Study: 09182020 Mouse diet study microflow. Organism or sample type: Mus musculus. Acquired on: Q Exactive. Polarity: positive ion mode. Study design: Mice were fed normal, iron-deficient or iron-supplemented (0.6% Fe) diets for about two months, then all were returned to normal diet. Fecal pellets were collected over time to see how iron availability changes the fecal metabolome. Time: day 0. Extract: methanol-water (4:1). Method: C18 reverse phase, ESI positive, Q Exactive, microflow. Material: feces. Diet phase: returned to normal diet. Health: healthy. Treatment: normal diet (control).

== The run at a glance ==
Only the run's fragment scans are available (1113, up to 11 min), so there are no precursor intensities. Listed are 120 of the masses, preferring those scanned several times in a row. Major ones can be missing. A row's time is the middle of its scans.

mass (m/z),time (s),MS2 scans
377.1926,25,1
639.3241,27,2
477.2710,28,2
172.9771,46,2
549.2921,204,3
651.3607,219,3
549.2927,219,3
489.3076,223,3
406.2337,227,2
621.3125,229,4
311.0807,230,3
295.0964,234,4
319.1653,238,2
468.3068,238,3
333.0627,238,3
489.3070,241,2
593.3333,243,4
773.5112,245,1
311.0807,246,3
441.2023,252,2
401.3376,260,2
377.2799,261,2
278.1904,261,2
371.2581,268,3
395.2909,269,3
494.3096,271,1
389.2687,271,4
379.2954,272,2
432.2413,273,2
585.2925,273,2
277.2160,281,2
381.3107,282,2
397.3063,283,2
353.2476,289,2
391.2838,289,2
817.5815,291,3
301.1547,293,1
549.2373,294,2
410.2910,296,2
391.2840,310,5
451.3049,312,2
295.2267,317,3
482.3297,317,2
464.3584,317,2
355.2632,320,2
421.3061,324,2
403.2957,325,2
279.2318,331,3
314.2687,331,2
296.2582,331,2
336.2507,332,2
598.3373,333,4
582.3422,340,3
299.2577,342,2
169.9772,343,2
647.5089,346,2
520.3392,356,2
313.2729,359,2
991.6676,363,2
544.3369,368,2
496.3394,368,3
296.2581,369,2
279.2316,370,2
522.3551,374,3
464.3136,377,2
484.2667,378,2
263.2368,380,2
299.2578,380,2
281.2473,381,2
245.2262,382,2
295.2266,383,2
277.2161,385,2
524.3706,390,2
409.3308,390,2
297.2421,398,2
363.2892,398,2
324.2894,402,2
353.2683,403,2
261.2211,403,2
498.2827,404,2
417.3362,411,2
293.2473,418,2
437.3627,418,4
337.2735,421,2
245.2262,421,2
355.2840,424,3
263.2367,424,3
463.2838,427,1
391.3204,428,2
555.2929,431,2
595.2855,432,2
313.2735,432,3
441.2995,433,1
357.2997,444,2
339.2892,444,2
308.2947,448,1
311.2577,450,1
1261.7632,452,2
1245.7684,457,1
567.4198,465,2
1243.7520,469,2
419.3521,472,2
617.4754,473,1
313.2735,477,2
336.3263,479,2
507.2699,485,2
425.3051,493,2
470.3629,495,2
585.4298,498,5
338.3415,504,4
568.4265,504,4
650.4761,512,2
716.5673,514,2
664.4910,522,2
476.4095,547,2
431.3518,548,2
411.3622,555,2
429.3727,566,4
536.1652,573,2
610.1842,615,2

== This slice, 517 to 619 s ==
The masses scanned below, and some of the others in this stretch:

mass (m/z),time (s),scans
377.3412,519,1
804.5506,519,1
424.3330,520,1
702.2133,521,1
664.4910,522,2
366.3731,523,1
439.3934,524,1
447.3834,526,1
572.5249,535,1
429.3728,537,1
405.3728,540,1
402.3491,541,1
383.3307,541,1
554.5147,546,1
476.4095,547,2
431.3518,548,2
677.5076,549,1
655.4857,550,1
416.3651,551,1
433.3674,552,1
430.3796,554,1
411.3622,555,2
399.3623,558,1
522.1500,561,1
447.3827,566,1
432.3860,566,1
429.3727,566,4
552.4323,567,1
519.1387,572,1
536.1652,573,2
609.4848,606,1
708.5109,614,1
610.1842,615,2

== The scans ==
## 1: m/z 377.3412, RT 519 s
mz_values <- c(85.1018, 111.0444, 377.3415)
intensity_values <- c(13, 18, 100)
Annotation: [M+H]+ of C25H44O2; probably 5-Nonadecylresorcinol, CCCCCCCCCCCCCCCCCCCc1cc(O)cc(O)c1 or a near isomer.
Fragment ions: 85.1018 = C6H13+; 111.0444 = C6H7O2+; 377.3415 = C25H45O2+ (precursor)

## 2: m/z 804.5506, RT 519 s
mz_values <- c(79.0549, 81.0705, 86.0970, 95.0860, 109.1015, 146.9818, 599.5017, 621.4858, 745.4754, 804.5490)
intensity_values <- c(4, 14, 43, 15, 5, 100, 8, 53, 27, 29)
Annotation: Tentatively the lipid PC 36:4 (C44H80NO8P, [M+Na]+).
Fragment ions: 81.0705 = C6H9+; 86.0970 = C5H12N+; 95.0860 = C7H11+; 109.1015 = C8H13+; 146.9818 = C2H5NaO4P+; 599.5017 = C37H68NaO4+; 804.5490 = C44H80NNaO8P+ (precursor)

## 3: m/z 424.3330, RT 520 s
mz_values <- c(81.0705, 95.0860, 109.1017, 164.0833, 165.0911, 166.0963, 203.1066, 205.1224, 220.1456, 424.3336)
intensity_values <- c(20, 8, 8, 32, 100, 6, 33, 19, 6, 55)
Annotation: Precursor ion composition C29H44O2+; no structure assigned.
Fragment ions: 81.0705 = C6H9+; 95.0860 = C7H11+; 109.1017 = C8H13+; 164.0833 = C10H12O2+•; 165.0911 = C10H13O2+; 203.1066 = C13H15O2+; 205.1224 = C13H17O2+; 424.3336 = C29H44O2+ (precursor)

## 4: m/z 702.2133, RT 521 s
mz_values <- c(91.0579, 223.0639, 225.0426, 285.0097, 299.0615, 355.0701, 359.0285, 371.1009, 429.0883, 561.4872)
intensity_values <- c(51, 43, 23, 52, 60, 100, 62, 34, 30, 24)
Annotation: Likely siloxane background ion.

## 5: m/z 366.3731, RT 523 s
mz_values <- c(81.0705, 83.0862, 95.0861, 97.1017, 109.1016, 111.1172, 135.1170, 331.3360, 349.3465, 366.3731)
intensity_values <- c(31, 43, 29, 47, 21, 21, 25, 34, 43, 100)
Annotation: Likely formula C24H47NO ([M+H]+, ion C24H48NO+). Class: Fatty Acyls.
Fragment ions: 81.0705 = C6H9+; 83.0862 = C6H11+; 95.0861 = C7H11+; 97.1017 = C7H13+; 109.1016 = C8H13+; 111.1172 = C8H15+; 135.1170 = C10H15+; 331.3360 = C24H43+; 349.3465 = C24H45O+; 366.3731 = C24H48NO+ (precursor)

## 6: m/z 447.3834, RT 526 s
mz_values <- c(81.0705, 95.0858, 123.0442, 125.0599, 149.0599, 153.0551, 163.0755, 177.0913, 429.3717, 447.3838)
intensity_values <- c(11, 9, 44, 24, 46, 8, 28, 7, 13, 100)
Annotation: [M+H]+ of C29H50O3; a weak lead is 5-(2'-Oxotricosyl)Resorcinol, CCCCCCCCCCCCCCCCCCCCCC(=O)Cc1cc(O)cc(O)c1 or something close to it.
Fragment ions: 81.0705 = C6H9+; 95.0858 = C7H11+; 123.0442 = C7H7O2+; 125.0599 = C7H9O2+; 149.0599 = C9H9O2+; 153.0551 = C8H9O3+; 163.0755 = C10H11O2+; 177.0913 = C11H13O2+; 447.3838 = C29H51O3+ (precursor)

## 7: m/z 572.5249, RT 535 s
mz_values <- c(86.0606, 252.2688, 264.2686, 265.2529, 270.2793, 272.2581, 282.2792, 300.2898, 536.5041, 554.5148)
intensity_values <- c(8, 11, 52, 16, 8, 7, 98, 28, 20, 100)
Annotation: Tentatively the lipid Cer 34:0;O4 (C34H69NO5, [M+H]+).
Fragment ions: 86.0606 = C4H8NO+; 252.2688 = C17H34N+; 264.2686 = C18H34N+; 265.2529 = C18H33O+; 270.2793 = C17H36NO+; 272.2581 = C16H34NO2+; 282.2792 = C18H36NO+; 300.2898 = C18H38NO2+; 536.5041 = C34H66NO3+; 554.5148 = C34H68NO4+

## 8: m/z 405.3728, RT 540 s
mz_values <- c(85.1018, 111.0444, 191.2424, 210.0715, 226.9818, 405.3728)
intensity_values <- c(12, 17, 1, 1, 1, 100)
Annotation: Likely formula C27H48O2 ([M+H]+, ion C27H49O2+).
Candidates for C27H48O2 [M+H]+, with the chance of each: 4-henicosoxyphenol, CCCCCCCCCCCCCCCCCCCCCOc1ccc(O)cc1: 0.40; 3-henicosoxyphenol, CCCCCCCCCCCCCCCCCCCCCOc1cccc(O)c1: 0.08; not listed: 0.52
Fragment ions: 85.1018 = C6H13+; 111.0444 = C6H7O2+; 405.3728 = C27H49O2+ (precursor)

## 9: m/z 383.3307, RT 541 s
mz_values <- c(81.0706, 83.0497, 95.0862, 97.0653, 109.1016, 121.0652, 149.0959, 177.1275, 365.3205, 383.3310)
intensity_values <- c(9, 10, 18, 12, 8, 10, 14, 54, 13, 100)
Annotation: [M+H]+ of C27H42O; best candidate, uncertain: Cholest-4,6-Dien-3-One, CC(C)CCCC(C)C1CCC2C3C=CC4=CC(=O)CCC4(C)C3CCC12C. Class: Steroids and steroid derivatives.
Candidates for C27H42O [M+H]+, with the chance of each: Cholest-4,6-Dien-3-One, CC(C)CCCC(C)C1CCC2C3C=CC4=CC(=O)CCC4(C)C3CCC12C: 0.67; not listed: 0.33
Fragment ions: 81.0706 = C6H9+; 83.0497 = C5H7O+; 95.0862 = C7H11+; 97.0653 = C6H9O+; 109.1016 = C8H13+; 121.0652 = C8H9O+; 149.0959 = C10H13O+; 177.1275 = C12H17O+; 365.3205 = C27H41+; 383.3310 = C27H43O+ (precursor)

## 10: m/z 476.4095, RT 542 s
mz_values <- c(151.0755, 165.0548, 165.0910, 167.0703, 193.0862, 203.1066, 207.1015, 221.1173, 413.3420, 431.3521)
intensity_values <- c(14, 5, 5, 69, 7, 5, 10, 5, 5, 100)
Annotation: Ion formula probably C30H54NO3+. This spectrum alone may not be enough to confirm it.
Fragment ions: 151.0755 = C9H11O2+; 165.0548 = C9H9O3+; 165.0910 = C10H13O2+; 167.0703 = C9H11O3+; 193.0862 = C11H13O3+; 203.1066 = C13H15O2+; 207.1015 = C12H15O3+; 221.1173 = C13H17O3+; 413.3420 = C28H45O2+; 431.3521 = C28H47O3+

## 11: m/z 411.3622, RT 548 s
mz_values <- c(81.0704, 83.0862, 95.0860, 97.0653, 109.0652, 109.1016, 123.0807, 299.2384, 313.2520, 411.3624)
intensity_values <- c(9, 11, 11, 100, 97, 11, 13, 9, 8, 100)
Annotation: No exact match. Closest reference: Brassicasterol, CC(C)C(C)C=CC(C)C1CCC2C3CC=C4CC(O)CCC4(C)C3CCC12C ([M+H]+ 399.3621), shifted by +12.0000 (+C). Likely C29H46O, observed as [M+H]+. The link is tentative.
Fragment ions: 81.0704 = C6H9+; 83.0862 = C6H11+; 95.0860 = C7H11+; 97.0653 = C6H9O+; 109.0652 = C7H9O+; 109.1016 = C8H13+; 123.0807 = C8H11O+; 411.3624 = C29H47O+ (precursor)

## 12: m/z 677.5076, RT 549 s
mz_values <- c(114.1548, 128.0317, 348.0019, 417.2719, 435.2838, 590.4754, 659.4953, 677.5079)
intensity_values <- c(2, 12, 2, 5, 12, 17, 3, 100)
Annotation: Likely formula C37H70N2O7 ([M+Na]+, ion C37H70N2NaO7+).
Candidates for C37H70N2O7 [M+Na]+, with the chance of each: CC(C)CCCCCCCCCCCC(=O)OC(CCCCCCCCCCCC(C)C)CC(=O)NCC(=O)NC(CO)C(=O)O: 0.50; NAGlySer 15:0/17:0, CCCCCCCCCCCCCCC(=O)OC(CCCCCCCC)CCCCCCCC(=O)NCC(=O)NC(CO)C(=O)O: 0.11; CCCC(C)CCCCCCCCCC(CC(=O)NCC(=O)NC(CO)C(=O)O)OC(=O)CCCCCCCCCCCC(C)C: 0.04; not listed: 0.35
Fragment ions: 128.0317 = C3H7NNaO3+; 435.2838 = C22H40N2NaO5+; 590.4754 = C34H65NNaO5+; 677.5079 = C37H70N2NaO7+ (precursor)

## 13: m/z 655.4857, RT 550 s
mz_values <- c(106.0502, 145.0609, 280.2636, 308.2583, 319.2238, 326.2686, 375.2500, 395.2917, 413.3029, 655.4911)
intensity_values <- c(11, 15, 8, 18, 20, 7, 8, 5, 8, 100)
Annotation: Fragments with one fitting formula: 145.0609 C5H9N2O3+, 106.0502 C3H8NO3+. Formula: undetermined. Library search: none.

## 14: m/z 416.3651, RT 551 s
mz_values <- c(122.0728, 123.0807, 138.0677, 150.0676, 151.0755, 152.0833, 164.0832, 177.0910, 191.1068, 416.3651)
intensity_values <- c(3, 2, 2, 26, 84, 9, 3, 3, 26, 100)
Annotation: Ranked ion formulas (unconfirmed): C24H51NO2P+, score 0.15. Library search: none.

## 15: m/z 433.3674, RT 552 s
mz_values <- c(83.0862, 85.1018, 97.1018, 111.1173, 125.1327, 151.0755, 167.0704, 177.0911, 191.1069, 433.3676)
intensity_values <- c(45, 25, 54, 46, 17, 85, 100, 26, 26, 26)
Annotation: The ion is C28H49O3+. Class: Prenol lipids.
Fragment ions: 83.0862 = C6H11+; 85.1018 = C6H13+; 97.1018 = C7H13+; 111.1173 = C8H15+; 125.1327 = C9H17+; 151.0755 = C9H11O2+; 167.0704 = C9H11O3+; 177.0911 = C11H13O2+; 191.1069 = C12H15O2+; 433.3676 = C28H49O3+ (precursor)

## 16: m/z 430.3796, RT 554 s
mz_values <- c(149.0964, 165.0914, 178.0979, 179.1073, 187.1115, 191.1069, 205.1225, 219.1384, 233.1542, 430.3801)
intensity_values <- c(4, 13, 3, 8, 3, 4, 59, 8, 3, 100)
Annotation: Fragments with one fitting formula: 165.0914 C10H13O2+, 149.0964 C10H13O+. Formula: undetermined. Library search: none.

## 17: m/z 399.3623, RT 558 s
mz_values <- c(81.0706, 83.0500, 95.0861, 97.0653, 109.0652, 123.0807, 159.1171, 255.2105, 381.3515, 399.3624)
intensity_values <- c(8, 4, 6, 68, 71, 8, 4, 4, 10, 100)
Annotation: [M+H]+ of C28H46O; best candidate, uncertain: campest-4-en-3-one, CC(C)C(C)CCC(C)C1CCC2C3CCC4=CC(=O)CCC4(C)C3CCC12C. Class: Steroids and steroid derivatives.
Candidates for C28H46O [M+H]+, with the chance of each: campest-4-en-3-one, CC(C)C(C)CCC(C)C1CCC2C3CCC4=CC(=O)CCC4(C)C3CCC12C: 0.70; CCC(C)CCCC(C)C1CCC2C3CCC4=CC(=O)CCC4(C)C3CCC12C: 0.03; not listed: 0.27
Fragment ions: 81.0706 = C6H9+; 83.0500 = C5H7O+; 95.0861 = C7H11+; 97.0653 = C6H9O+; 109.0652 = C7H9O+; 123.0807 = C8H11O+; 159.1171 = C12H15+; 255.2105 = C19H27+; 381.3515 = C28H45+; 399.3624 = C28H47O+ (precursor)

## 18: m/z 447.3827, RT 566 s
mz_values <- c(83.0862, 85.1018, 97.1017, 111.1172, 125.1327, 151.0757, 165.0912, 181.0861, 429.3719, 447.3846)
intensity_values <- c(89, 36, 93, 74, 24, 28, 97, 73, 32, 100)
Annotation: Likely formula C29H50O3 ([M+H]+, ion C29H51O3+). Class: Prenol lipids.
Candidates for C29H50O3 [M+H]+, with the chance of each: Tocopherylquinone, CC1=C(C)C(=O)C(CCC(C)(O)CCCC(C)CCCC(C)CCCC(C)C)=C(C)C1=O: 0.28; Cc1c(O)c(C)c2c(c1CO)OC(C)(CCCC(C)CCCC(C)CCCC(C)C)CC2: 0.13; CC1=C(C)C2(O)OC(C)(CCCC(C)CCCC(C)CCCC(C)C)CCC2=C(C)C1=O: 0.08; Cc1c(C)c2c(c(C)c1OO)CCC(C)(CCCC(C)CCCC(C)CCCC(C)C)O2: 0.07; CC1=C(C)C2=C(CCC(C)(CCCC(C)CCCC(C)CCCC(C)C)O2)C(C)(O)C1=O: 0.07; not listed: 0.37
Fragment ions: 83.0862 = C6H11+; 85.1018 = C6H13+; 97.1017 = C7H13+; 111.1172 = C8H15+; 125.1327 = C9H17+; 151.0757 = C9H11O2+; 165.0912 = C10H13O2+; 181.0861 = C10H13O3+; 447.3846 = C29H51O3+ (precursor)

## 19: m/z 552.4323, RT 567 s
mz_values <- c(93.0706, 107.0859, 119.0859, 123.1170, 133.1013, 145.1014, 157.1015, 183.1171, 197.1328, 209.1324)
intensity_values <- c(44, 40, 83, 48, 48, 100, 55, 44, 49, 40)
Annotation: Fragments with one fitting formula: 157.1015 C12H13+, 145.1014 C11H13+, 133.1013 C10H13+, 123.1170 C9H15+, 119.0859 C9H11+, 107.0859 C8H11+. Formula: undetermined. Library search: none.

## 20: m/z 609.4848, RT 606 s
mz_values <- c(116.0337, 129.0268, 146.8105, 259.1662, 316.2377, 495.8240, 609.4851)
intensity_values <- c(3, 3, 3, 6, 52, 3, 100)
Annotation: Likely siloxane background ion. A better scan would help confirm this.

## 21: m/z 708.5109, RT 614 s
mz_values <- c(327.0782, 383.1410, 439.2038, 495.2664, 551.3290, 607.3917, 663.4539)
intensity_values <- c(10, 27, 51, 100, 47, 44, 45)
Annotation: Mass differences fit C2H7N to 663.4539. Ranked ion formulas (unconfirmed): C44H71NO4P+, score 0.15. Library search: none.

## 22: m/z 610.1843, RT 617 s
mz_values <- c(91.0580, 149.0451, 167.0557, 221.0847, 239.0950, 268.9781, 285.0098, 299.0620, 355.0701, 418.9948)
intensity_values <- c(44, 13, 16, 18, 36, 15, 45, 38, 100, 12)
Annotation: Likely siloxane background ion.

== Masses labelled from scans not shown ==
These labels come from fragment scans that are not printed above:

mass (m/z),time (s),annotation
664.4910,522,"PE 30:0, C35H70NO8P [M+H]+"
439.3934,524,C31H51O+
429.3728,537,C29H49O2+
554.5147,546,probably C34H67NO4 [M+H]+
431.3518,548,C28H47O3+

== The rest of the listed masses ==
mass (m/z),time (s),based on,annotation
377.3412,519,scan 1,"likely 5-Nonadecylresorcinol or an isomer, C25H44O2 [M+H]+"
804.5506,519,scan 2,"tentatively PC 36:4, C44H80NO8P [M+Na]+"
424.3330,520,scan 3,C29H44O2+
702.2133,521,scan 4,probably a siloxane background ion
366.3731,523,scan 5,probably C24H47NO [M+H]+
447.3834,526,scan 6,"tentatively 5-(2'-Oxotricosyl)Resorcinol or an isomer, C29H50O3 [M+H]+"
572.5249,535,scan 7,"tentatively Cer 34:0;O4, C34H69NO5 [M+H]+"
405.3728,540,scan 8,probably C27H48O2 [M+H]+
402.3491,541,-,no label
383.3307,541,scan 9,"tentatively Cholest-4,6-Dien-3-One, C27H42O [M+H]+"
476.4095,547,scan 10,tentatively C30H54NO3+
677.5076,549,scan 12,probably C37H70N2O7 [M+Na]+
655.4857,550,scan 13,no label
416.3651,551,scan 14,no label
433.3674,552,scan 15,C28H49O3+
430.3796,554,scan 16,no label
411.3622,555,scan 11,probably C29H46O [M+H]+
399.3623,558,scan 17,"tentatively campest-4-en-3-one, C28H46O [M+H]+"
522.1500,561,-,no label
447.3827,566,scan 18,probably C29H50O3 [M+H]+
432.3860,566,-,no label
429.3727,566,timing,probably [M+H-H2O]+ of the molecule that gives 447.3827 (C29H50O3)
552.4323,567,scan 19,no label
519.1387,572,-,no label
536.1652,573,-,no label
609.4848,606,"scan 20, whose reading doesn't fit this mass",no label
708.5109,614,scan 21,no label
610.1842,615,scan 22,probably a siloxane background ion

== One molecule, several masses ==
- At 566 s, 2 masses probably come from one molecule, C29H50O3: 447.3827 [M+H]+ and 429.3727 [M+H-H2O]+.